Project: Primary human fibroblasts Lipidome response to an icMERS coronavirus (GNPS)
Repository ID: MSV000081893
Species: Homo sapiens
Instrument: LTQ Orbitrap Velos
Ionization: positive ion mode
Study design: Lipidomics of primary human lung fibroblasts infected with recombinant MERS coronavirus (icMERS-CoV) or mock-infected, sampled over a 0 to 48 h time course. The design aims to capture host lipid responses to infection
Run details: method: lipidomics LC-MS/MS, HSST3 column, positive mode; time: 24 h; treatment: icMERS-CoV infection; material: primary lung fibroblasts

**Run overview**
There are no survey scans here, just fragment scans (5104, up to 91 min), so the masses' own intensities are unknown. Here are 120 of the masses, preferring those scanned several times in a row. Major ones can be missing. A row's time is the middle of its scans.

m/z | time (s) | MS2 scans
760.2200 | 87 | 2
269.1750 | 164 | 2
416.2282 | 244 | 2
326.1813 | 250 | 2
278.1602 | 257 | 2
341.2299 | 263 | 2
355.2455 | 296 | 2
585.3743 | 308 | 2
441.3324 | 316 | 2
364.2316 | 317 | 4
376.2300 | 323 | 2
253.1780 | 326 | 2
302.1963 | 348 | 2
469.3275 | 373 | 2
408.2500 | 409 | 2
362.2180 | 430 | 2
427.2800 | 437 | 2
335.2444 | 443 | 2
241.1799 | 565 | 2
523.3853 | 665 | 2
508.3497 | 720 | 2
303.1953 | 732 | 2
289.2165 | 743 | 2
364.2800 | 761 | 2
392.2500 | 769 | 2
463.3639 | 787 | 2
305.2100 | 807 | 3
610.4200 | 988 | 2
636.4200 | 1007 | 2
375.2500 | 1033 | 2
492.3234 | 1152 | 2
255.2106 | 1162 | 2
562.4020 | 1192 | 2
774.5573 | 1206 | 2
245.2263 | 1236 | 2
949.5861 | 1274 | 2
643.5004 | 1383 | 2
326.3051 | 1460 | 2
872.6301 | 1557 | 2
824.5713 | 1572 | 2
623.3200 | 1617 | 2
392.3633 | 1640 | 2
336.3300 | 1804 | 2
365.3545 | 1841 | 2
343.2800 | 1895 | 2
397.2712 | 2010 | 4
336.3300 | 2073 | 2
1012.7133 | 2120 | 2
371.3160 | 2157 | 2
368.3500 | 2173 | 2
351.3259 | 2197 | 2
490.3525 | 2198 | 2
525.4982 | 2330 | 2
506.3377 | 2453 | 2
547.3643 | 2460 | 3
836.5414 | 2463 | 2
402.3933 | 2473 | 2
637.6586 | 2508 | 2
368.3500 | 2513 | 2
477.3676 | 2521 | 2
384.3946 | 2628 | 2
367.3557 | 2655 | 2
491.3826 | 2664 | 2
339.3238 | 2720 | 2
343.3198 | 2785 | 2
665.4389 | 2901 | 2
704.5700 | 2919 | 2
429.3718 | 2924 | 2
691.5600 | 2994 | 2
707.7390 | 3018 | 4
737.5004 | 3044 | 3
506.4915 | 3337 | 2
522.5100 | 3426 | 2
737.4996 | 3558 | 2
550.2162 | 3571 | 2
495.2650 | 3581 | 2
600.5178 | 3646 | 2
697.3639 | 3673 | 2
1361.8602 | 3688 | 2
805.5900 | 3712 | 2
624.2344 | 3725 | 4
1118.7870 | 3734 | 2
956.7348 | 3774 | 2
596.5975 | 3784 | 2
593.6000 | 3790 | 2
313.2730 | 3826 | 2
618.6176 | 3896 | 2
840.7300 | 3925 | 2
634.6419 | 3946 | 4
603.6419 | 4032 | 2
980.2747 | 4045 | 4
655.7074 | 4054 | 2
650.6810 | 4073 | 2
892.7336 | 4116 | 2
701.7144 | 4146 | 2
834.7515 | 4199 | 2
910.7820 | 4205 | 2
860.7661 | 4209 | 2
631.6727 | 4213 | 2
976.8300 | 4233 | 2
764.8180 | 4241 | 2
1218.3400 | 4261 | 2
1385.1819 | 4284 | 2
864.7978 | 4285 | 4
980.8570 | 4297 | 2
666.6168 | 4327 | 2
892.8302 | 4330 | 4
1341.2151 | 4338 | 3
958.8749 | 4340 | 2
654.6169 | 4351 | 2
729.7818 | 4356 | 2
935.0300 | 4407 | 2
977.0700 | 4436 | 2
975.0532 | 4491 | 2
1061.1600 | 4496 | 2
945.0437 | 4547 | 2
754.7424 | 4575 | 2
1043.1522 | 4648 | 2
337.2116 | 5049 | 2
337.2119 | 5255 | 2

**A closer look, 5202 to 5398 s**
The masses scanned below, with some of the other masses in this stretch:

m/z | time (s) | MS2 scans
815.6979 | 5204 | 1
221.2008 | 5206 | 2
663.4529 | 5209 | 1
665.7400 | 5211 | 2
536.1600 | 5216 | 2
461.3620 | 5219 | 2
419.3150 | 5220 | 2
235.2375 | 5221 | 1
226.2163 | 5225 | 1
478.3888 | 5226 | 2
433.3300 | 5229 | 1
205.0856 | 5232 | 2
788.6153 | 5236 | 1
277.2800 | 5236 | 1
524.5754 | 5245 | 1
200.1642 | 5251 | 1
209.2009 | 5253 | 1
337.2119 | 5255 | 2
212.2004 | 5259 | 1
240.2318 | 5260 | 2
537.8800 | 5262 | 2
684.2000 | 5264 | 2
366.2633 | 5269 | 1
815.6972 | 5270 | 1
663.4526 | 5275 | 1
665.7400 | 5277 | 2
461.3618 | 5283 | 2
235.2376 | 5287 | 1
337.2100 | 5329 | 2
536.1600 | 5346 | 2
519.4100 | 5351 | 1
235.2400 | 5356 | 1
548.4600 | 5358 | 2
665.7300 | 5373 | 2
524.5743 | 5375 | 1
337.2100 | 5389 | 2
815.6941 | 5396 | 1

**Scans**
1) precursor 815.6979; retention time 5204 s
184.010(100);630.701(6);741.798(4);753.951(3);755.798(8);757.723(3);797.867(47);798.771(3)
Ion formula probably C47H96N2O6P+.

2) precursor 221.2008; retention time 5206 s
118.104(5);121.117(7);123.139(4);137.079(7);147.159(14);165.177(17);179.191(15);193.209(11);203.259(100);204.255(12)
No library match. No formula scored well. Losses from the precursor: C2H2O to 179.191.

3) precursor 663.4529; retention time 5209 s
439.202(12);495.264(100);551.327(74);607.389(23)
[M+H]+ of C42H63O4P; probably Tris(2,4-di-tert-butylphenyl)phosphate, CC(C)(C)c1ccc(OP(=O)(Oc2ccc(C(C)(C)C)cc2C(C)(C)C)Oc2ccc(C(C)(C)C)cc2C(C)(C)C)c(C(C)(C)C)c1 or a near isomer. Likely class: Organic phosphoric acids and derivatives.
Peaks:
- 607.389: C38H56O4P+
- 551.327: C34H48O4P+
- 495.264: C30H40O4P+
- 439.202: C26H32O4P+
Ranked candidates for C42H63O4P [M+H]+:
- Tris(2,4-di-tert-butylphenyl)phosphate, CC(C)(C)c1ccc(OP(=O)(Oc2ccc(C(C)(C)C)cc2C(C)(C)C)Oc2ccc(C(C)(C)C)cc2C(C)(C)C)c(C(C)(C)C)c1, p=49%
- tris(3,5-ditert-butylphenyl) phosphate, CC(C)(C)c1cc(OP(=O)(Oc2cc(C(C)(C)C)cc(C(C)(C)C)c2)Oc2cc(C(C)(C)C)cc(C(C)(C)C)c2)cc(C(C)(C)C)c1, p=4%
- not listed, p=47%

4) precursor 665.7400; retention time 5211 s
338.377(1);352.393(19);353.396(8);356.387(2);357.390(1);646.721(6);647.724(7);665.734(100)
Likely inorganic or metal-containing ion. This scan alone may not settle the call.

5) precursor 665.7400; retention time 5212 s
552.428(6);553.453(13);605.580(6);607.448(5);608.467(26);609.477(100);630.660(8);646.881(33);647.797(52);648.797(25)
Likely inorganic or metal-containing ion. This scan alone may not settle the call.

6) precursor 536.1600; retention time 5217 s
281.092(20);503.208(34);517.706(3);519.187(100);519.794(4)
Likely siloxane background ion. This scan alone may not settle the call.

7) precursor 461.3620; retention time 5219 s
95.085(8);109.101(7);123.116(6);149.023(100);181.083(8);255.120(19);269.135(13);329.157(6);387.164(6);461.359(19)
Ion formula probably C29H49O4+. This scan alone may not settle the call.
Peaks:
- 461.359: precursor
- 149.023: C8H5O3+
- 123.116: C9H15+
- 109.101: C8H13+
- 95.085: C7H11+
Ranked candidates for C29H48O4 [M+H]+:
- 1-O-decyl 2-O-undecyl benzene-1,2-dicarboxylate, CCCCCCCCCCCOC(=O)c1ccccc1C(=O)OCCCCCCCCCC, p=10%
- 1-O-decyl 2-O-(9-methyldecyl) benzene-1,2-dicarboxylate, CCCCCCCCCCOC(=O)c1ccccc1C(=O)OCCCCCCCCC(C)C, p=4%
- not listed, p=86%

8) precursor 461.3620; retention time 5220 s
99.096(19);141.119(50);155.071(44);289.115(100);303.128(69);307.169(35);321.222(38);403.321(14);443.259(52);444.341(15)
Ion formula probably C29H49O4+. This scan alone may not settle the call. Much of the strong signal is not assigned to this ion.

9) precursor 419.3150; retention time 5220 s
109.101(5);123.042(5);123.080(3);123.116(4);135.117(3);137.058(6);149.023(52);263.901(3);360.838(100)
Likely formula C26H42O4 ([M+H]+, ion C26H43O4+). Much of the strong signal is not assigned to this ion.

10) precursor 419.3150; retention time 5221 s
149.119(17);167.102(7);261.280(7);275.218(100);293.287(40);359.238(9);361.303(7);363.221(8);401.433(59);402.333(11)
Ion formula probably C26H43O4+. This scan alone may not settle the call. Much of the strong signal is not assigned to this ion.

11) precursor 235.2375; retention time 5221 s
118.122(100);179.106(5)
Composition C12H31N2O2+; not identified further.
Peaks:
- 118.122: C6H16NO+

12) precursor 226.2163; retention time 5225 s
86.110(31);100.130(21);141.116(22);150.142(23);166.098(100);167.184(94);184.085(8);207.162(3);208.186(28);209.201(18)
Ion formula probably C14H28NO+. This scan alone may not settle the call. Much of the strong signal is not assigned to this ion.

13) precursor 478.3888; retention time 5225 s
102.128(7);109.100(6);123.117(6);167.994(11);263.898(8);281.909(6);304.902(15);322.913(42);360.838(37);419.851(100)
Ion formula probably C29H52NO4+. This scan alone may not settle the call. Much of the strong signal is not assigned to this ion.

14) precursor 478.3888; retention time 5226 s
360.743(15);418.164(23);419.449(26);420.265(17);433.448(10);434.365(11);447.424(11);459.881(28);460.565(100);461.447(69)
Ion formula probably C29H52NO4+. Much of the strong signal is not assigned to this ion.

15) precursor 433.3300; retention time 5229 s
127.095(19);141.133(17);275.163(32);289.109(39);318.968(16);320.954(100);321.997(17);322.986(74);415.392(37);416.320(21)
Ion formula probably C27H45O4+. Much of the strong signal is not assigned to this ion.

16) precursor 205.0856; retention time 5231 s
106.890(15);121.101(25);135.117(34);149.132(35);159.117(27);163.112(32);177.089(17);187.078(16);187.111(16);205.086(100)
Ion formula probably C12H13O3+. The call may need more than this one scan.

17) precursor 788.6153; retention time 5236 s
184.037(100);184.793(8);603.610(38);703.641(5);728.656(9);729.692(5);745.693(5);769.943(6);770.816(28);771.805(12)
A weak lead: PC 36:1, C44H86NO8P, [M+H]+.
Peaks:
- 603.610: C41H79O2+
- 184.037: C4H11NO5P+

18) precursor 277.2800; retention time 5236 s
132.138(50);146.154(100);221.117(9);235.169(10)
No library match. No formula scored well.

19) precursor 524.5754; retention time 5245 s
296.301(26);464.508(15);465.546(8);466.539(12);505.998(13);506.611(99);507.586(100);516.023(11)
Ion formula probably C35H74NO+. This scan alone may not settle the call.

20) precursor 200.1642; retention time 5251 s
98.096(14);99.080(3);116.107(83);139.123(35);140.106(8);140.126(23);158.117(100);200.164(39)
Likely formula C11H21NO2 ([M+H]+, ion C11H22NO2+).
Peaks:
- 200.164: precursor
- 158.117: C8H16NO2+
- 140.106: C8H14NO+
- 116.107: C6H14NO+
- 98.096: C6H12N+

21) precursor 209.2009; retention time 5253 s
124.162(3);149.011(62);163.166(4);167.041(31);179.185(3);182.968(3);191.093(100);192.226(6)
Composition C13H25N2+; not identified further. This scan alone may not settle the call. Much of the strong signal is not assigned to this ion.

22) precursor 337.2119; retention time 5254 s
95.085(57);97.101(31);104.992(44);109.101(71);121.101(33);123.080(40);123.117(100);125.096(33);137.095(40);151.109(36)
Ion formula probably C18H29N2O4+. This scan alone may not settle the call.
Peaks:
- 137.095: C9H13O+
- 125.096: C8H13O+
- 123.117: C9H15+
- 123.080: C8H11O+
- 121.101: C9H13+
- 109.101: C8H13+
- 97.101: C7H13+
- 95.085: C7H11+

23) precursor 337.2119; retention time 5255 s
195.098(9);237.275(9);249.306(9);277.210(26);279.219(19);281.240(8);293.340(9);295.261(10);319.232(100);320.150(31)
Ion formula probably C18H29N2O4+. This scan alone may not settle the call. Much of the strong signal is not assigned to this ion.

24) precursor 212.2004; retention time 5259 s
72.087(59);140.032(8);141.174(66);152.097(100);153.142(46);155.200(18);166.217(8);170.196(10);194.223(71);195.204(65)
Ion formula probably C13H26NO+. Much of the strong signal is not assigned to this ion.

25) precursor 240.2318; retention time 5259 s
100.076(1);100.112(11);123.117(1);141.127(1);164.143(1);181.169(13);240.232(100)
Ion formula probably C15H30NO+.

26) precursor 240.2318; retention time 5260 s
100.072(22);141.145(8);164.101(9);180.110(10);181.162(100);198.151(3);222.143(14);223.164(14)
Ion formula probably C15H30NO+. Much of the strong signal is not assigned to this ion.

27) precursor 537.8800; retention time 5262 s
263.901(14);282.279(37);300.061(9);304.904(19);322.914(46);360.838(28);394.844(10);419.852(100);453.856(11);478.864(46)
Likely inorganic or metal-containing ion.

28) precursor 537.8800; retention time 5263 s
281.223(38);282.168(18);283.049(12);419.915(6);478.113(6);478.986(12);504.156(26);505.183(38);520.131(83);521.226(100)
Likely inorganic or metal-containing ion. This scan alone may not settle the call.

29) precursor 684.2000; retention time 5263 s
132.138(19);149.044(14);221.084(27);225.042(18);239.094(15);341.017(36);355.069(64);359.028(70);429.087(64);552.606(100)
Likely siloxane background ion.

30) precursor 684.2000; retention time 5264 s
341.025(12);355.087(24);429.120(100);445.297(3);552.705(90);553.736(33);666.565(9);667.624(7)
Likely siloxane background ion. This scan alone may not settle the call.

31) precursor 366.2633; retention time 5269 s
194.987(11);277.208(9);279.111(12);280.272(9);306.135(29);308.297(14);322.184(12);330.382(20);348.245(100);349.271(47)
Ion formula probably C21H36NO4+. Much of the strong signal is not assigned to this ion.

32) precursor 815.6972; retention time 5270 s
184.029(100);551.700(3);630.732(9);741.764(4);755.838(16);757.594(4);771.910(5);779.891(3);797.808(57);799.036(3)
A weak lead: SM 42:1;O2, C47H95N2O6P, [M+H]+.

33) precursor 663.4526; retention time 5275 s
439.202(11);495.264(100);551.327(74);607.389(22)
[M+H]+ of C42H63O4P; probably Tris(2,4-di-tert-butylphenyl)phosphate, CC(C)(C)c1ccc(OP(=O)(Oc2ccc(C(C)(C)C)cc2C(C)(C)C)Oc2ccc(C(C)(C)C)cc2C(C)(C)C)c(C(C)(C)C)c1 or a near isomer. Likely class: Organic phosphoric acids and derivatives.
Peaks:
- 607.389: C38H56O4P+
- 551.327: C34H48O4P+
- 495.264: C30H40O4P+
- 439.202: C26H32O4P+
Ranked candidates for C42H63O4P [M+H]+:
- Tris(2,4-di-tert-butylphenyl)phosphate, CC(C)(C)c1ccc(OP(=O)(Oc2ccc(C(C)(C)C)cc2C(C)(C)C)Oc2ccc(C(C)(C)C)cc2C(C)(C)C)c(C(C)(C)C)c1, p=49%
- tris(3,5-ditert-butylphenyl) phosphate, CC(C)(C)c1cc(OP(=O)(Oc2cc(C(C)(C)C)cc(C(C)(C)C)c2)Oc2cc(C(C)(C)C)cc(C(C)(C)C)c2)cc(C(C)(C)C)c1, p=4%
- not listed, p=47%

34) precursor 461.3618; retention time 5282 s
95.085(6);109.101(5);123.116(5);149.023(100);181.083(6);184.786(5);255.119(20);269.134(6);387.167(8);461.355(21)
Likely formula C29H48O4 ([M+H]+, ion C29H49O4+). Likely class: Benzene and substituted derivatives. This scan alone may not settle the call.
Peaks:
- 149.023: C8H5O3+
- 123.116: C9H15+
- 109.101: C8H13+
- 95.085: C7H11+
Ranked candidates for C29H48O4 [M+H]+:
- 1-O-decyl 2-O-undecyl benzene-1,2-dicarboxylate, CCCCCCCCCCCOC(=O)c1ccccc1C(=O)OCCCCCCCCCC, p=15%
- 2-henicosoxycarbonylbenzoic acid, CCCCCCCCCCCCCCCCCCCCCOC(=O)c1ccccc1C(=O)O, p=5%
- not listed, p=80%

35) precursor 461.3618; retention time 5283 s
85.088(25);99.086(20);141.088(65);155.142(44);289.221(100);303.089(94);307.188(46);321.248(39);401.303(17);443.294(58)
Ion formula probably C29H49O4+. This scan alone may not settle the call. Much of the strong signal is not assigned to this ion.

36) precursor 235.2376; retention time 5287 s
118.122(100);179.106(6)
Composition C12H31N2O2+; not identified further.
Peaks:
- 118.122: C6H16NO+

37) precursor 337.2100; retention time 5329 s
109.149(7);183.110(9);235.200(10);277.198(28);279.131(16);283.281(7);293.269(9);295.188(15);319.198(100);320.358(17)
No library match. Ranked ion formulas (unconfirmed): C16H30N2NaO4+, score 0.09. Losses from the precursor: H2O to 319.198.

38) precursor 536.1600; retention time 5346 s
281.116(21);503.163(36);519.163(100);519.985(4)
Likely siloxane background ion. This scan alone may not settle the call.

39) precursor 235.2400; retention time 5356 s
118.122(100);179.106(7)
Composition C12H31N2O2+; not identified further.
Peaks:
- 118.122: C6H16NO+

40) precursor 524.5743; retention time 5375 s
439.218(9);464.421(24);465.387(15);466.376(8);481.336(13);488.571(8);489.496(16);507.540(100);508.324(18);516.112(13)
Ion formula probably C35H74NO+. This scan alone may not settle the call.

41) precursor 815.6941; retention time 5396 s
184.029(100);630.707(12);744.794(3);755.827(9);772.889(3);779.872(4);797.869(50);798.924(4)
A weak lead: SM 42:1;O2, C47H95N2O6P, [M+H]+. This scan alone may not settle the call.

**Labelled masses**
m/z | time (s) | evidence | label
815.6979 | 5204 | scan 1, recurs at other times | tentatively C47H96N2O6P+ (perhaps background, or a peak's tail)
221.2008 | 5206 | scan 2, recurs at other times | unlabelled (perhaps background, or a peak's tail)
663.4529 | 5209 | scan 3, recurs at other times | likely Tris(2,4-di-tert-butylphenyl)phosphate or an isomer, C42H63O4P [M+H]+, usually a lab contaminant (perhaps background, or a peak's tail)
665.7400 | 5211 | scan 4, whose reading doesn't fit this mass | unlabelled
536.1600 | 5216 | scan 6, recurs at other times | probably a siloxane background ion (perhaps background, or a peak's tail)
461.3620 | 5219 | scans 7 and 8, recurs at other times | tentatively C29H49O4+ (perhaps background, or a peak's tail)
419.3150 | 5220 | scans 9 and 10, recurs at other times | probably C26H42O4 [M+H]+ (the spectrum may be mixed) (perhaps background, or a peak's tail)
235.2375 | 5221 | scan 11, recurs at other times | C12H31N2O2+ (perhaps background, or a peak's tail)
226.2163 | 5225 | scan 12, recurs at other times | tentatively C14H28NO+ (the spectrum may be mixed) (perhaps background, or a peak's tail)
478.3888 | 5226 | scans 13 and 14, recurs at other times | tentatively C29H52NO4+ (the spectrum may be mixed) (perhaps background, or a peak's tail)
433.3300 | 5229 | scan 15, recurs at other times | tentatively C27H45O4+ (the spectrum may be mixed) (perhaps background, or a peak's tail)
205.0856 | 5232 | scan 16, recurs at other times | tentatively C12H13O3+ (perhaps background, or a peak's tail)
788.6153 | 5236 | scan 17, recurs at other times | tentatively PC 36:1, C44H86NO8P [M+H]+ (perhaps background, or a peak's tail)
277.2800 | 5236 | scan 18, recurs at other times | unlabelled (perhaps background, or a peak's tail)
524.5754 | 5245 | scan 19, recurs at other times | tentatively C35H74NO+ (perhaps background, or a peak's tail)
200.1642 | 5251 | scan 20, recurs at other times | probably C11H21NO2 [M+H]+ (perhaps background, or a peak's tail)
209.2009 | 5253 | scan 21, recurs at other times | probably C13H25N2+ (the spectrum may be mixed) (perhaps background, or a peak's tail)
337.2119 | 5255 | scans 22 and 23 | tentatively C18H29N2O4+
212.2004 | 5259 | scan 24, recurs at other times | tentatively C13H26NO+ (the spectrum may be mixed) (perhaps background, or a peak's tail)
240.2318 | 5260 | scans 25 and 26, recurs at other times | tentatively C15H30NO+ (perhaps background, or a peak's tail)
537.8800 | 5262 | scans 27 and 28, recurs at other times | probably an inorganic or metal-containing ion (perhaps background, or a peak's tail)
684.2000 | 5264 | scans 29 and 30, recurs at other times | probably a siloxane background ion (perhaps background, or a peak's tail)
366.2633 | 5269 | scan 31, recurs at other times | tentatively C21H36NO4+ (the spectrum may be mixed) (perhaps background, or a peak's tail)
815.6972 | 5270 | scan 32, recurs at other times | tentatively SM 42:1;O2, C47H95N2O6P [M+H]+ (perhaps background, or a peak's tail)
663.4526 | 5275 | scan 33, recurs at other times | likely Tris(2,4-di-tert-butylphenyl)phosphate or an isomer, C42H63O4P [M+H]+, usually a lab contaminant (perhaps background, or a peak's tail)
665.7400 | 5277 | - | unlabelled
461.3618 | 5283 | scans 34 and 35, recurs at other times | probably C29H48O4 [M+H]+ (perhaps background, or a peak's tail)
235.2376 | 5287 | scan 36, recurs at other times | C12H31N2O2+ (perhaps background, or a peak's tail)
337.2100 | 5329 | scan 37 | unlabelled
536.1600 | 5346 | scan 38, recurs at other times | probably a siloxane background ion (perhaps background, or a peak's tail)
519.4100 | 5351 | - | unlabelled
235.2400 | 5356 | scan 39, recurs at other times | C12H31N2O2+ (perhaps background, or a peak's tail)
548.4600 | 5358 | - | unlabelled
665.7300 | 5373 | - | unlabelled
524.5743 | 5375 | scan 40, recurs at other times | tentatively C35H74NO+ (perhaps background, or a peak's tail)
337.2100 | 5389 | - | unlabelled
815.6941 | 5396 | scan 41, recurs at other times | tentatively SM 42:1;O2, C47H95N2O6P [M+H]+ (perhaps background, or a peak's tail)